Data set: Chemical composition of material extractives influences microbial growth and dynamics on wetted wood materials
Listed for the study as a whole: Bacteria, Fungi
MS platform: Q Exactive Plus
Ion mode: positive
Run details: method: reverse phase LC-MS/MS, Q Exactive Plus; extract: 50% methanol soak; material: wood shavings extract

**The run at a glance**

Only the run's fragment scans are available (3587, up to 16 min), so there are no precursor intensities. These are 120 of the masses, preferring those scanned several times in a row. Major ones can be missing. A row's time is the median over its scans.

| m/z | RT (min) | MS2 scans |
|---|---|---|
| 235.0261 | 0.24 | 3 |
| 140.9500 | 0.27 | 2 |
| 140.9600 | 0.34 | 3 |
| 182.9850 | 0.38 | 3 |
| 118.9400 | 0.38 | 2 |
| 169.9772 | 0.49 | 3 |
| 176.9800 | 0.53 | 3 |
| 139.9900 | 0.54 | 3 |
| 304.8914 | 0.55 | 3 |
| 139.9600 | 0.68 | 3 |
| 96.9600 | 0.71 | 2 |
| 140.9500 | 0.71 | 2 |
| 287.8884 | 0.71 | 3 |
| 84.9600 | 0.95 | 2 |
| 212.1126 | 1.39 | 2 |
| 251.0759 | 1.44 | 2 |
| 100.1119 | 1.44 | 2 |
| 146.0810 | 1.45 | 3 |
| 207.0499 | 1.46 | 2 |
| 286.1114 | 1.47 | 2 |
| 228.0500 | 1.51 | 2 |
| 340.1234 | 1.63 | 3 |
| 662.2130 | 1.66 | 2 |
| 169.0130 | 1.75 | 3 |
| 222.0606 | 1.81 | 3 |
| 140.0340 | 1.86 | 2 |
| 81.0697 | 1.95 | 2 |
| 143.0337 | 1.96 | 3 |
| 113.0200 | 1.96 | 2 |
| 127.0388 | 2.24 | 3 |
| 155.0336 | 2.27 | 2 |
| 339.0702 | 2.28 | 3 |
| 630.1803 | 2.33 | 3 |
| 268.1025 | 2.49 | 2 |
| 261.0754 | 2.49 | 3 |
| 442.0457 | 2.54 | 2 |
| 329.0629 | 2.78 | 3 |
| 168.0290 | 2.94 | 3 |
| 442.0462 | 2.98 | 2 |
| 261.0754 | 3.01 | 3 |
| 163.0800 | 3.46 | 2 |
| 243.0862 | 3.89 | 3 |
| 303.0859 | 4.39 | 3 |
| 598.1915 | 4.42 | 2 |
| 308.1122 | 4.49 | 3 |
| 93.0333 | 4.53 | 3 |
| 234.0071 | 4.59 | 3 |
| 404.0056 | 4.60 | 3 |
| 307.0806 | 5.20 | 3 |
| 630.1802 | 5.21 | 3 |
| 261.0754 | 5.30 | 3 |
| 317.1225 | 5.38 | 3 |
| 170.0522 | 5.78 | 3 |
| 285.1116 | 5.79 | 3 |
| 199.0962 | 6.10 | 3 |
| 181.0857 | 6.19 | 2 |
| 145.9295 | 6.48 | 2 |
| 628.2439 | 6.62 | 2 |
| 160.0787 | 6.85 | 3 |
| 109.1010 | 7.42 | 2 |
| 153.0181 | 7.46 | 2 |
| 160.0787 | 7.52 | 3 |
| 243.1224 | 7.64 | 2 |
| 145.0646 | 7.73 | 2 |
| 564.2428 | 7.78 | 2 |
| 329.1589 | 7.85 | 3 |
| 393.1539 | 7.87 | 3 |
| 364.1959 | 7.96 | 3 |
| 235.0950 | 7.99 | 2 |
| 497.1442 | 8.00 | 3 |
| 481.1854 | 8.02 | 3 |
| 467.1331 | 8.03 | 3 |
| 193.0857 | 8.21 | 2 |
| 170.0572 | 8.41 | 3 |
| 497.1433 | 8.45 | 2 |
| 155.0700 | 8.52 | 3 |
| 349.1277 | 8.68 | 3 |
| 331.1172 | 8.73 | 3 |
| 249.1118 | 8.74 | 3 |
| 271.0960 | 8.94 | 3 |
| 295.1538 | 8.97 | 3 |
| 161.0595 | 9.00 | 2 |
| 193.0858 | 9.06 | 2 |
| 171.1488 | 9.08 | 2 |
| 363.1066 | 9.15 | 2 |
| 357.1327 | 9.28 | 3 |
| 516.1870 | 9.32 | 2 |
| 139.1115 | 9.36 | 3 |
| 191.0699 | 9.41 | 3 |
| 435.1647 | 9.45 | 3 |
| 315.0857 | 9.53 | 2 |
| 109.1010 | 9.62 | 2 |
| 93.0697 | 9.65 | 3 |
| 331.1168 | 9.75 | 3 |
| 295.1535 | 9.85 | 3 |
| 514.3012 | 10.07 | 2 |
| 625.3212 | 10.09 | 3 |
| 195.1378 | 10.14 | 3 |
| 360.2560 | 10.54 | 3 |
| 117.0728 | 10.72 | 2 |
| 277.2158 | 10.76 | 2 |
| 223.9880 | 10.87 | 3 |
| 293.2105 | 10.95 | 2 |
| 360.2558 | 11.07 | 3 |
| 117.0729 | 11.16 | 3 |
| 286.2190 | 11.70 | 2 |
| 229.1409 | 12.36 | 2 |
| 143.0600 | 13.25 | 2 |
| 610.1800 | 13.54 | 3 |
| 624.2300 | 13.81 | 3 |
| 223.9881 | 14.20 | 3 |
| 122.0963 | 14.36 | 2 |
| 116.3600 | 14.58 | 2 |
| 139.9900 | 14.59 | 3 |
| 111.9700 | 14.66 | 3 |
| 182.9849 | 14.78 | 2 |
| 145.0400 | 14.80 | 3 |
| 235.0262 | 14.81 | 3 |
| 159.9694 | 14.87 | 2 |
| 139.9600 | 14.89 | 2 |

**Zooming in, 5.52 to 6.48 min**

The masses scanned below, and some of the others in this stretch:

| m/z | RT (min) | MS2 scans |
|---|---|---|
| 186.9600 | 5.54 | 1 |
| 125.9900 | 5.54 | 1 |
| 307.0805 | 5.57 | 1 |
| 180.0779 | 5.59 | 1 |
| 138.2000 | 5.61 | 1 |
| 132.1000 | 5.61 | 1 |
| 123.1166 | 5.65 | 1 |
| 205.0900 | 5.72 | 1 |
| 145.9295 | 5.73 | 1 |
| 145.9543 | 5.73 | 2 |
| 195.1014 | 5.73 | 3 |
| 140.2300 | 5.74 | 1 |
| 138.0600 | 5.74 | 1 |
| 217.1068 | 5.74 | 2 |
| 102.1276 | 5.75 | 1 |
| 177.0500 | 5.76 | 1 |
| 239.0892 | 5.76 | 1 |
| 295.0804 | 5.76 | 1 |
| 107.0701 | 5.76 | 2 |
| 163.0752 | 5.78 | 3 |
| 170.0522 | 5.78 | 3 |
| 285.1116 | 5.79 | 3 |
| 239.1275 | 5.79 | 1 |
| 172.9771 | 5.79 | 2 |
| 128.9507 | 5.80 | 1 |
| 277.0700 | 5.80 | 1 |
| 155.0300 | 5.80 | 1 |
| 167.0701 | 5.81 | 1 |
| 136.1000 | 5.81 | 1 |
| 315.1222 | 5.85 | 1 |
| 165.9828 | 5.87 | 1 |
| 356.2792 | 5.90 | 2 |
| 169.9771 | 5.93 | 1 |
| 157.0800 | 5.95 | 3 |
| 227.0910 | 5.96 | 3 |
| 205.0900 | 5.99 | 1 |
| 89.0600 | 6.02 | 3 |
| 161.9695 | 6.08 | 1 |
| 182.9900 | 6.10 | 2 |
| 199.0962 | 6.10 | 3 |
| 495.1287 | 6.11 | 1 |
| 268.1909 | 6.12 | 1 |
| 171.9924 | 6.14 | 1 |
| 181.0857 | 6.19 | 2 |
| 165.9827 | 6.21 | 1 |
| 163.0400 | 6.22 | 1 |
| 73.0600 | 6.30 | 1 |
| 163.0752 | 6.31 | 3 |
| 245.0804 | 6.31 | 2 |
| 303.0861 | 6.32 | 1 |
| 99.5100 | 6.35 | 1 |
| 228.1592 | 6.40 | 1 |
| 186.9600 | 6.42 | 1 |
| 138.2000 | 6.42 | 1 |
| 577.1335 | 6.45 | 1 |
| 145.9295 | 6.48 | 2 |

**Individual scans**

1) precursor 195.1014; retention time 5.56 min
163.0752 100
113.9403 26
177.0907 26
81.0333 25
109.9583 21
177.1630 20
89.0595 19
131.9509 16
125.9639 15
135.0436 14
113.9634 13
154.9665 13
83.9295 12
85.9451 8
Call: C11H15O3+; most likely C11H14O3 as [M+H]+. No structure assigned.
Assigned peaks:
- 177.0907 C11H13O2+ loss of H2O
- 163.0752 C10H11O2+ loss of CH4O
- 135.0436 C8H7O2+ loss of C3H8O
- 81.0333 C5H5O+

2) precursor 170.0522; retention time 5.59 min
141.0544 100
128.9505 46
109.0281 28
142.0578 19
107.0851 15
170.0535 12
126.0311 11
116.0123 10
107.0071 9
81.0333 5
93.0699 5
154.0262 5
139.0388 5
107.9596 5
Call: C8H9O4+; most likely C8H8O4 as [M+H]+. No structure assigned. The selected precursor is its M+1 isotope peak.

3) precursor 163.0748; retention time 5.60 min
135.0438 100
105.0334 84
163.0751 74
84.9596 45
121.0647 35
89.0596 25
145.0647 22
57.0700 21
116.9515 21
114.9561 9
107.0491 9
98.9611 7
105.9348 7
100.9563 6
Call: C10H11O2+; most likely C10H10O2 as [M+H]+. No structure assigned.
Assigned peaks:
- 163.0751 C10H11O2+ (precursor)
- 145.0647 C10H9O+ loss of H2O
- 135.0438 C8H7O2+ loss of C2H4
- 121.0647 C8H9O+ loss of C2H2O
- 107.0491 C7H7O+ loss of C3H4O
- 105.0334 C7H5O+ loss of C3H6O
Structure candidates for C10H10O2 [M+H]+, most likely first:
- 5% Benzoylacetone, CC(=O)CC(=O)c1ccccc1
- 5% 3,4-dihydro-2H-cyclohepta[b]pyran-9-one, O=c1ccccc2c1OCCC2
- 90% none of these

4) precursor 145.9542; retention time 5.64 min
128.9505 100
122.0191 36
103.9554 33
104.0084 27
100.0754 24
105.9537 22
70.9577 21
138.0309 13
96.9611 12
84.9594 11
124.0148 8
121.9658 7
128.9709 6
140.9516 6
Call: Reads as inorganic or metal-containing ion.

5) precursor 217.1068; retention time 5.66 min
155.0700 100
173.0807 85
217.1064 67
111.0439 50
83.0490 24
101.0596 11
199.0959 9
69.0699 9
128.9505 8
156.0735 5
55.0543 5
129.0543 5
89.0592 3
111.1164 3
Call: Tentatively Lactone G (AA-DEG), O=C1CCCCC(=O)OCCOCCO1 (C10H16O5, [M+H]+).
Assigned peaks:
- 217.1064 C10H17O5+ (precursor)
- 199.0959 C10H15O4+ loss of H2O
- 173.0807 C8H13O4+ loss of C2H4O
- 155.0700 C8H11O3+ loss of C2H6O2
- 129.0543 C6H9O3+ loss of C4H8O2
- 111.0439 C6H7O2+
- 101.0596 C5H9O2+
- 83.0490 C5H7O+
- 69.0699 C5H9+
- 55.0543 C4H7+
Structure candidates for C10H16O5 [M+H]+, most likely first:
- 61% Lactone G (AA-DEG), O=C1CCCCC(=O)OCCOCCO1
- 39% none of these

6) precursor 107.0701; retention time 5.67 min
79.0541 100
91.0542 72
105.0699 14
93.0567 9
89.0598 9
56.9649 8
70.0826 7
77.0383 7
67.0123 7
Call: Composition C4H11O3+; not identified further. Some main peaks are unassigned, so the spectrum may be mixed.

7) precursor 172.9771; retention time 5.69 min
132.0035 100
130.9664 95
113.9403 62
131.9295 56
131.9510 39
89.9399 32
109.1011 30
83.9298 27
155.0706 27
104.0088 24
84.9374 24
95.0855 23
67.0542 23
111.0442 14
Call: Reads as iron adduct ion (FeC4H7NO3+).

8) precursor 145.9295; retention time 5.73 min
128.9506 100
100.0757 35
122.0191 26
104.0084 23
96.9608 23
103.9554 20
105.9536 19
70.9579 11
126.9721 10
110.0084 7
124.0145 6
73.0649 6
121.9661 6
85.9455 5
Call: Reads as iron adduct ion (FeC2H2O4+).

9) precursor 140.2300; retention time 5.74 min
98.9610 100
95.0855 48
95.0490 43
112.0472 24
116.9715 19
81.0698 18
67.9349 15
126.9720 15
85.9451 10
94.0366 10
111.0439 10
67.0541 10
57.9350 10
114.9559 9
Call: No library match. No confident formula.

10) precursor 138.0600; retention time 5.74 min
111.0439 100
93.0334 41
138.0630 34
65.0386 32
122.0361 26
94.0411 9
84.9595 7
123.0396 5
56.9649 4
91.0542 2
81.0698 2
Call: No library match. No confident formula.

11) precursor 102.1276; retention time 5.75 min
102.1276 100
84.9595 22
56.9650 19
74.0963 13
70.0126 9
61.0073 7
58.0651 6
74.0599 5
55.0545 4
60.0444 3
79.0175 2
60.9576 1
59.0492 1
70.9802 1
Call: Composition C6H16N+; not identified further.

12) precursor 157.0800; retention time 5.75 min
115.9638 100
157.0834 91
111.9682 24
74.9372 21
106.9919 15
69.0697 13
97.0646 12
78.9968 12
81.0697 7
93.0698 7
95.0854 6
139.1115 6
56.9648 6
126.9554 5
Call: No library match. No confident formula. Low-mass fragments fit 95.0854 C7H11+, 93.0698 C7H9+, 81.0697 C6H9+, 69.0697 C5H9+.

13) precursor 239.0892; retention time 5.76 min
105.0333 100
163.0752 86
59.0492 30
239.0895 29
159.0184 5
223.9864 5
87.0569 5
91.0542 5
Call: Tentatively Lactone G (AA-DEG), O=C1CCCCC(=O)OCCOCCO1 (C10H16O5, [M+Na]+). This ion alone may not settle the call.
Assigned peaks:
- 239.0895 C10H16NaO5+ (precursor)
- 163.0752 C10H11O2+
- 105.0333 C7H5O+
- 91.0542 C7H7+
- 59.0492 C3H7O+

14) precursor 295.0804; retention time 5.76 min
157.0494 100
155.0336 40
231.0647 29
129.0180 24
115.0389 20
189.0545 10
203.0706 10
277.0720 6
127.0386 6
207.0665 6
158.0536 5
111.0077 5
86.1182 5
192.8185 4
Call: Tentative composition C14H15O7+.
Assigned peaks:
- 231.0647 C13H11O4+ loss of CH2O2 + H2O
- 203.0706 C12H11O3+ loss of C2H4O4
- 189.0545 C11H9O3+
- 157.0494 C7H9O4+
- 155.0336 C7H7O4+
- 129.0180 C5H5O4+
- 127.0386 C6H7O3+
- 115.0389 C5H7O3+
- 111.0077 C5H3O3+

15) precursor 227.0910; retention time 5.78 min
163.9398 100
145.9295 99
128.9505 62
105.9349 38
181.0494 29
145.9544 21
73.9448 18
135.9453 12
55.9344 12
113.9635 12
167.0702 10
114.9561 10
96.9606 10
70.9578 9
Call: C11H15O5+; most likely C11H14O5 as [M+H]+. No structure assigned. Some main peaks are unassigned, so the spectrum may be mixed.

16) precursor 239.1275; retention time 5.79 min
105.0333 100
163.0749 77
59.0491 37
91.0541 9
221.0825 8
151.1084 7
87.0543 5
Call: C13H19O4+; most likely C13H18O4 as [M+H]+. No structure assigned.
Assigned peaks:
- 163.0749 C10H11O2+ loss of C3H8O2
- 105.0333 C7H5O+
- 91.0541 C7H7+
- 59.0491 C3H7O+
Structure candidates for C13H18O4 [M+H]+, most likely first:
- 14% 2-[2-(2-methoxyethoxy)ethoxy]-1-phenylethanone, COCCOCCOCC(=O)c1ccccc1
- 9% 1-(2-hydroxypropoxy)propan-2-yl benzoate, CC(O)COCC(C)OC(=O)c1ccccc1
- 77% none of these

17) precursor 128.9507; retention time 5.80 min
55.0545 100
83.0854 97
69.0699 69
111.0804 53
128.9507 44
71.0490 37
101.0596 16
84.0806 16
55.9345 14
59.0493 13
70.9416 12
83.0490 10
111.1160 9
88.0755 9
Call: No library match. No confident formula.

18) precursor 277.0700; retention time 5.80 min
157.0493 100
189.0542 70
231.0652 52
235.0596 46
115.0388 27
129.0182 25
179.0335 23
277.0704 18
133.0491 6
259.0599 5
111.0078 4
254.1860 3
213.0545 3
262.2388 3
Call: C14H13O6+; most likely C14H12O6 as [M+H]+. No structure assigned.
Assigned peaks:
- 277.0704 C14H13O6+ (precursor)
- 259.0599 C14H11O5+ loss of H2O
- 235.0596 C12H11O5+ loss of C2H2O
- 231.0652 C13H11O4+ loss of CH2O2
- 189.0542 C11H9O3+ loss of C3H4O3
- 179.0335 C9H7O4+ loss of C5H6O2
- 157.0493 C7H9O4+
- 129.0182 C5H5O4+
- 115.0388 C5H7O3+

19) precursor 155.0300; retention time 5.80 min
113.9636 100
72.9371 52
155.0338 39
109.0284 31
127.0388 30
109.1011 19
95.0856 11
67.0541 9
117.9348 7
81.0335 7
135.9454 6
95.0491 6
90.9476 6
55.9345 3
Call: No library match. No confident formula.

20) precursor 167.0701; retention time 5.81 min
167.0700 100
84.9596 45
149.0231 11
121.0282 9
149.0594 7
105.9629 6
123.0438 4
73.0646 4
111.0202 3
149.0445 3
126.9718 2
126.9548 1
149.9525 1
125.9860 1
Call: C9H11O3+; most likely C9H10O3 as [M+H]+. No structure assigned.

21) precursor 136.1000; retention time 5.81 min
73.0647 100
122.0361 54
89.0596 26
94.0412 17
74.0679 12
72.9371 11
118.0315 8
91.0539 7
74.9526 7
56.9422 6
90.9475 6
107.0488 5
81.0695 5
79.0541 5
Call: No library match. No confident formula. Low-mass fragments fit 91.0539 C7H7+, 81.0695 C6H9+.

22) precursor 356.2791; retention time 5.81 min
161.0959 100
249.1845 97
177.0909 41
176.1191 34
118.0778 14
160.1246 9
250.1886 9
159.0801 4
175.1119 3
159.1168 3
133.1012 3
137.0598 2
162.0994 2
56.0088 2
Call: Tentatively 1,4-bis(2-tert-butylperoxypropan-2-yl)benzene, CC(C)(C)OOC(C)(C)c1ccc(C(C)(C)OOC(C)(C)C)cc1 (C20H34O4, [M+NH4]+).
Assigned peaks:
- 177.0909 C11H13O2+
- 176.1191 C12H16O+•
- 161.0959 C11H13O+
- 159.0801 C11H11O+
- 118.0778 C9H10+•
Structure candidates for C20H34O4 [M+NH4]+, most likely first:
- 57% 1,4-bis(2-tert-butylperoxypropan-2-yl)benzene, CC(C)(C)OOC(C)(C)c1ccc(C(C)(C)OOC(C)(C)C)cc1
- 43% none of these

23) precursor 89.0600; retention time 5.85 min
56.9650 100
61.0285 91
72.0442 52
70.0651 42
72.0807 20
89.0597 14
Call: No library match. No confident formula. Neutral losses: C2H4 to 61.0285. Low-mass fragments fit 61.0285 C2H5O2+.

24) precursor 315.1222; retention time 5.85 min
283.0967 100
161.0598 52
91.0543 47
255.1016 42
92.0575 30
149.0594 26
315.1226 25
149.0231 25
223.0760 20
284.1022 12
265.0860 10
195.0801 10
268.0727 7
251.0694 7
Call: C18H19O5+; most likely C18H18O5 as [M+H]+. No structure assigned.
Assigned peaks:
- 315.1226 C18H19O5+ (precursor)
- 283.0967 C17H15O4+ loss of CH4O
- 265.0860 C17H13O3+
- 255.1016 C16H15O3+ loss of C2H4O2
- 251.0694 C16H11O3+
- 223.0760 C15H11O2+ loss of C3H8O3
- 195.0801 C14H11O+
- 161.0598 C10H9O2+
- 149.0594 C9H9O2+
- 149.0231 C8H5O3+
- 91.0543 C7H7+

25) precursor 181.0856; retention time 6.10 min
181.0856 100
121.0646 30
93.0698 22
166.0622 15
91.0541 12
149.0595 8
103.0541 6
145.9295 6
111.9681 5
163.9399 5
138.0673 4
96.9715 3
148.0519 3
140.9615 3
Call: Composition C10H13O3+; not identified further.
Assigned peaks:
- 181.0856 C10H13O3+ (precursor)
- 166.0622 C9H10O3+•
- 149.0595 C9H9O2+ loss of CH4O
- 138.0673 C8H10O2+•
- 121.0646 C8H9O+ loss of C2H4O2
- 103.0541 C8H7+ loss of C2H6O3
- 93.0698 C7H9+ loss of C3H4O3
- 91.0541 C7H7+ loss of C3H6O3

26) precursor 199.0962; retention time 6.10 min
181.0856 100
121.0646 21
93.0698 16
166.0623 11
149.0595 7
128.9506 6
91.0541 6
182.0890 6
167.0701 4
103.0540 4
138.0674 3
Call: C10H15O4+; most likely C10H14O4 as [M+H]+. No structure assigned. Likely class: Phenols.
Assigned peaks:
- 181.0856 C10H13O3+ loss of H2O
- 166.0623 C9H10O3+•
- 149.0595 C9H9O2+
- 121.0646 C8H9O+ loss of C2H6O3
- 93.0698 C7H9+
- 91.0541 C7H7+

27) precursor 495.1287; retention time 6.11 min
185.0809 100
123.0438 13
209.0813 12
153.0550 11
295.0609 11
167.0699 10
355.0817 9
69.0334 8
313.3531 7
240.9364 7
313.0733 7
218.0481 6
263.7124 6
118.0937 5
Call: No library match. No confident formula. Low-mass fragments fit 153.0550 C8H9O3+, 123.0438 C7H7O2+, 69.0334 C4H5O+.

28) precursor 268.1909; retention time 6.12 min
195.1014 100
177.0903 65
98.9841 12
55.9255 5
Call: Composition C15H26NO3+; not identified further.
Assigned peaks:
- 195.1014 C11H15O3+ loss of C4H11N

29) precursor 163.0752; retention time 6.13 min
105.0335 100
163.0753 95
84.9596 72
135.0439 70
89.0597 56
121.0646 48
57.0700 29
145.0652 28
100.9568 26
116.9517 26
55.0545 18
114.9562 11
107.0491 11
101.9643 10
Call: C10H11O2+; most likely C10H10O2 as [M+H]+. No structure assigned.
Assigned peaks:
- 163.0753 C10H11O2+ (precursor)
- 145.0652 C10H9O+ loss of H2O
- 135.0439 C8H7O2+ loss of C2H4
- 121.0646 C8H9O+ loss of C2H2O
- 107.0491 C7H7O+ loss of C3H4O
- 105.0335 C7H5O+ loss of C3H6O
- 55.0545 C4H7+
Structure candidates for C10H10O2 [M+H]+, most likely first:
- 17% Benzoylacetone, CC(=O)CC(=O)c1ccccc1
- 6% 2,3-dimethyl-1,4-benzodioxine, CC1=C(C)Oc2ccccc2O1
- 6% 8-methyl-3-oxatricyclo[5.2.1.02,6]deca-4,8-dien-10-one, CC1=CC2C(=O)C1C1C=COC21
- 71% none of these

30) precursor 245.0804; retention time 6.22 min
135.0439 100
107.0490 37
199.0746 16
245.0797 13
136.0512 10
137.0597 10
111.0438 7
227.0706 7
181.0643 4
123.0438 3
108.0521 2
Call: Level 2: piceatannol | C14H12O4 | [M+H]+ | C(=Cc1ccc(O)c(O)c1)c1cc(O)cc(O)c1. Class: Phenylpropanoids and polyketides / Stilbenes.
Assigned peaks:
- 245.0797 C14H13O4+ (precursor)
- 227.0706 C14H11O3+ loss of H2O
- 199.0746 C13H11O2+ loss of CH2O2
- 181.0643 C13H9O+ loss of CH2O2 + H2O
- 137.0597 C8H9O2+
- 136.0512 C8H8O2+•
- 135.0439 C8H7O2+
- 123.0438 C7H7O2+
- 111.0438 C6H7O2+
- 107.0490 C7H7O+

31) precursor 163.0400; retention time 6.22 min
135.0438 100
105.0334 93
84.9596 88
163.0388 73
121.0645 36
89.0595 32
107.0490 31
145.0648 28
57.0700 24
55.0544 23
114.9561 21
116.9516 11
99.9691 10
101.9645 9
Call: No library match. No confident formula. Low-mass fragments fit 107.0490 C7H7O+, 89.0595 C4H9O2+. Commonly read as 89.0595 (polyethylene glycol unit), though other structures fit.

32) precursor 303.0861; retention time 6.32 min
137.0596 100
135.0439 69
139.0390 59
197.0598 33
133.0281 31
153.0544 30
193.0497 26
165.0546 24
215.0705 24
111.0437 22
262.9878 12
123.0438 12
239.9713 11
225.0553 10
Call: C16H15O6+; most likely C16H14O6 as [M+H]+. No structure assigned.
Assigned peaks:
- 215.0705 C13H11O3+ loss of C3H4O3
- 197.0598 C13H9O2+
- 193.0497 C10H9O4+
- 165.0546 C9H9O3+
- 153.0544 C8H9O3+
- 139.0390 C7H7O3+
- 137.0596 C8H9O2+
- 135.0439 C8H7O2+
- 133.0281 C8H5O2+
- 123.0438 C7H7O2+
- 111.0437 C6H7O2+

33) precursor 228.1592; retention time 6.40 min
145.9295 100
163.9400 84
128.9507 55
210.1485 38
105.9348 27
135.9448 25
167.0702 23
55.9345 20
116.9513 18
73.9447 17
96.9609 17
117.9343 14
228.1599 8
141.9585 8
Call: Tentative composition C12H22NO3+. Some main peaks are unassigned, so the spectrum may be mixed.

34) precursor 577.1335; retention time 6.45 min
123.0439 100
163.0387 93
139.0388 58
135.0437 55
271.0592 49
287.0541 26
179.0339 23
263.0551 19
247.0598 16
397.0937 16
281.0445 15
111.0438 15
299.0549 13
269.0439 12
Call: Composition C30H25O12+; not identified further.
Assigned peaks:
- 299.0549 C16H11O6+
- 287.0541 C15H11O6+
- 281.0445 C16H9O5+
- 271.0592 C15H11O5+
- 269.0439 C15H9O5+
- 263.0551 C13H11O6+
- 247.0598 C13H11O5+
- 179.0339 C9H7O4+
- 163.0387 C9H7O3+
- 139.0388 C7H7O3+
- 135.0437 C8H7O2+
- 123.0439 C7H7O2+
- 111.0438 C6H7O2+

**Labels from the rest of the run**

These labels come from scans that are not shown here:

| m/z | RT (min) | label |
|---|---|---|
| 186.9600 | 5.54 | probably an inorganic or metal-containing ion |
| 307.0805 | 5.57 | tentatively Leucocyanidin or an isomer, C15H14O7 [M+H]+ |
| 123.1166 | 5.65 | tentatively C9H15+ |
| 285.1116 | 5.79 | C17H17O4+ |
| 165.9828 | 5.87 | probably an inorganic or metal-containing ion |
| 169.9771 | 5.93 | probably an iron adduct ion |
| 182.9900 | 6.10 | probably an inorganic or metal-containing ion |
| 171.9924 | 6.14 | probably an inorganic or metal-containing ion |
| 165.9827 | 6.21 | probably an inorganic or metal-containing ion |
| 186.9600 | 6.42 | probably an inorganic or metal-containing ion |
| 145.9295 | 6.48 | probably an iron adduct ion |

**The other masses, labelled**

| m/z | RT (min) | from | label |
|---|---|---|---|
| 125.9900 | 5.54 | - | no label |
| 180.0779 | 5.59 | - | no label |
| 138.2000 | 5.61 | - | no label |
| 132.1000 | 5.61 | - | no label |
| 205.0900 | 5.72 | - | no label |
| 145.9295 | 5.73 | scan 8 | probably an iron adduct ion |
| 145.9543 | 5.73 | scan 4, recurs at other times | probably an inorganic or metal-containing ion (perhaps background, or a peak's tail) |
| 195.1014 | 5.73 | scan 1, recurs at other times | probably C11H14O3 [M+H]+ (perhaps background, or a peak's tail) |
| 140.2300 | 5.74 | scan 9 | no label |
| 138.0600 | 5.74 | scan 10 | no label |
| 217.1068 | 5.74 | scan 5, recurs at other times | tentatively Lactone G (AA-DEG), C10H16O5 [M+H]+, usually a lab contaminant (perhaps background, or a peak's tail) |
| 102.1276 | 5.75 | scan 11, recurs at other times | probably C6H16N+ (perhaps background, or a peak's tail) |
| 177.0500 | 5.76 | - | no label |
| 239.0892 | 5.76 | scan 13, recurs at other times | tentatively Lactone G (AA-DEG), C10H16O5 [M+Na]+, usually a lab contaminant (perhaps background, or a peak's tail) |
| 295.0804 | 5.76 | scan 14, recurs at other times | tentatively C14H15O7+ (perhaps background, or a peak's tail) |
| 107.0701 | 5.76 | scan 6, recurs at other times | probably C4H11O3+ (the spectrum may be mixed) (perhaps background, or a peak's tail) |
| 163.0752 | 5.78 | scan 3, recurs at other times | probably C10H10O2 [M+H]+ (perhaps background, or a peak's tail) |
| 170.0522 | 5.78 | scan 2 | perhaps an isotope peak of C8H9O4+ |
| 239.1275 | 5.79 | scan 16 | probably C13H18O4 [M+H]+ |
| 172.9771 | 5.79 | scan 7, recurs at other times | probably an iron adduct ion (perhaps background, or a peak's tail) |
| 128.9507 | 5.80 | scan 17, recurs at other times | no label (perhaps background, or a peak's tail) |
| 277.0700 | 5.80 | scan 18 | probably C14H12O6 [M+H]+ |
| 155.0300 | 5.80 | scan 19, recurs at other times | no label (perhaps background, or a peak's tail) |
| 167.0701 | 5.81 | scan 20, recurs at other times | probably C9H10O3 [M+H]+ (perhaps background, or a peak's tail) |
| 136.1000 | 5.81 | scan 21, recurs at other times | no label (perhaps background, or a peak's tail) |
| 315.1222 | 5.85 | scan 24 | probably C18H18O5 [M+H]+ |
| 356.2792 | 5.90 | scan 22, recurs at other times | tentatively 1,4-bis(2-tert-butylperoxypropan-2-yl)benzene, C20H34O4 [M+NH4]+, usually a lab contaminant (perhaps background, or a peak's tail) |
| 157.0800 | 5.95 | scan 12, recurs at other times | no label (perhaps background, or a peak's tail) |
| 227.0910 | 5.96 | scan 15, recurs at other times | probably C11H14O5 [M+H]+ (the spectrum may be mixed) (perhaps background, or a peak's tail) |
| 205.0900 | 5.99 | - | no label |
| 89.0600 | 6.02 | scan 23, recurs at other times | no label (perhaps background, or a peak's tail) |
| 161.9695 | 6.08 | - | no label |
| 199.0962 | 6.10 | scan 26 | probably C10H14O4 [M+H]+ |
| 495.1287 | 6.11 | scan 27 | no label |
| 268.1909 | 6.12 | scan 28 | C15H26NO3+ |
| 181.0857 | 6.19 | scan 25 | C10H13O3+ |
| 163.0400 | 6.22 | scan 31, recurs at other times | no label (perhaps background, or a peak's tail) |
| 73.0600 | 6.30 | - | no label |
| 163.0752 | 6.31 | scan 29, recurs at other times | probably C10H10O2 [M+H]+ (perhaps background, or a peak's tail) |
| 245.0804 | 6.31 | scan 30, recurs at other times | putatively piceatannol, C14H12O4 [M+H]+ (perhaps background, or a peak's tail) |
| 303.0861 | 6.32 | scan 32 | probably C16H14O6 [M+H]+ |
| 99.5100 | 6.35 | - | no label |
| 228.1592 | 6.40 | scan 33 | tentatively C12H22NO3+ (the spectrum may be mixed) |
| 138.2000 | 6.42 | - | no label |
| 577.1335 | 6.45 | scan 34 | C30H25O12+ |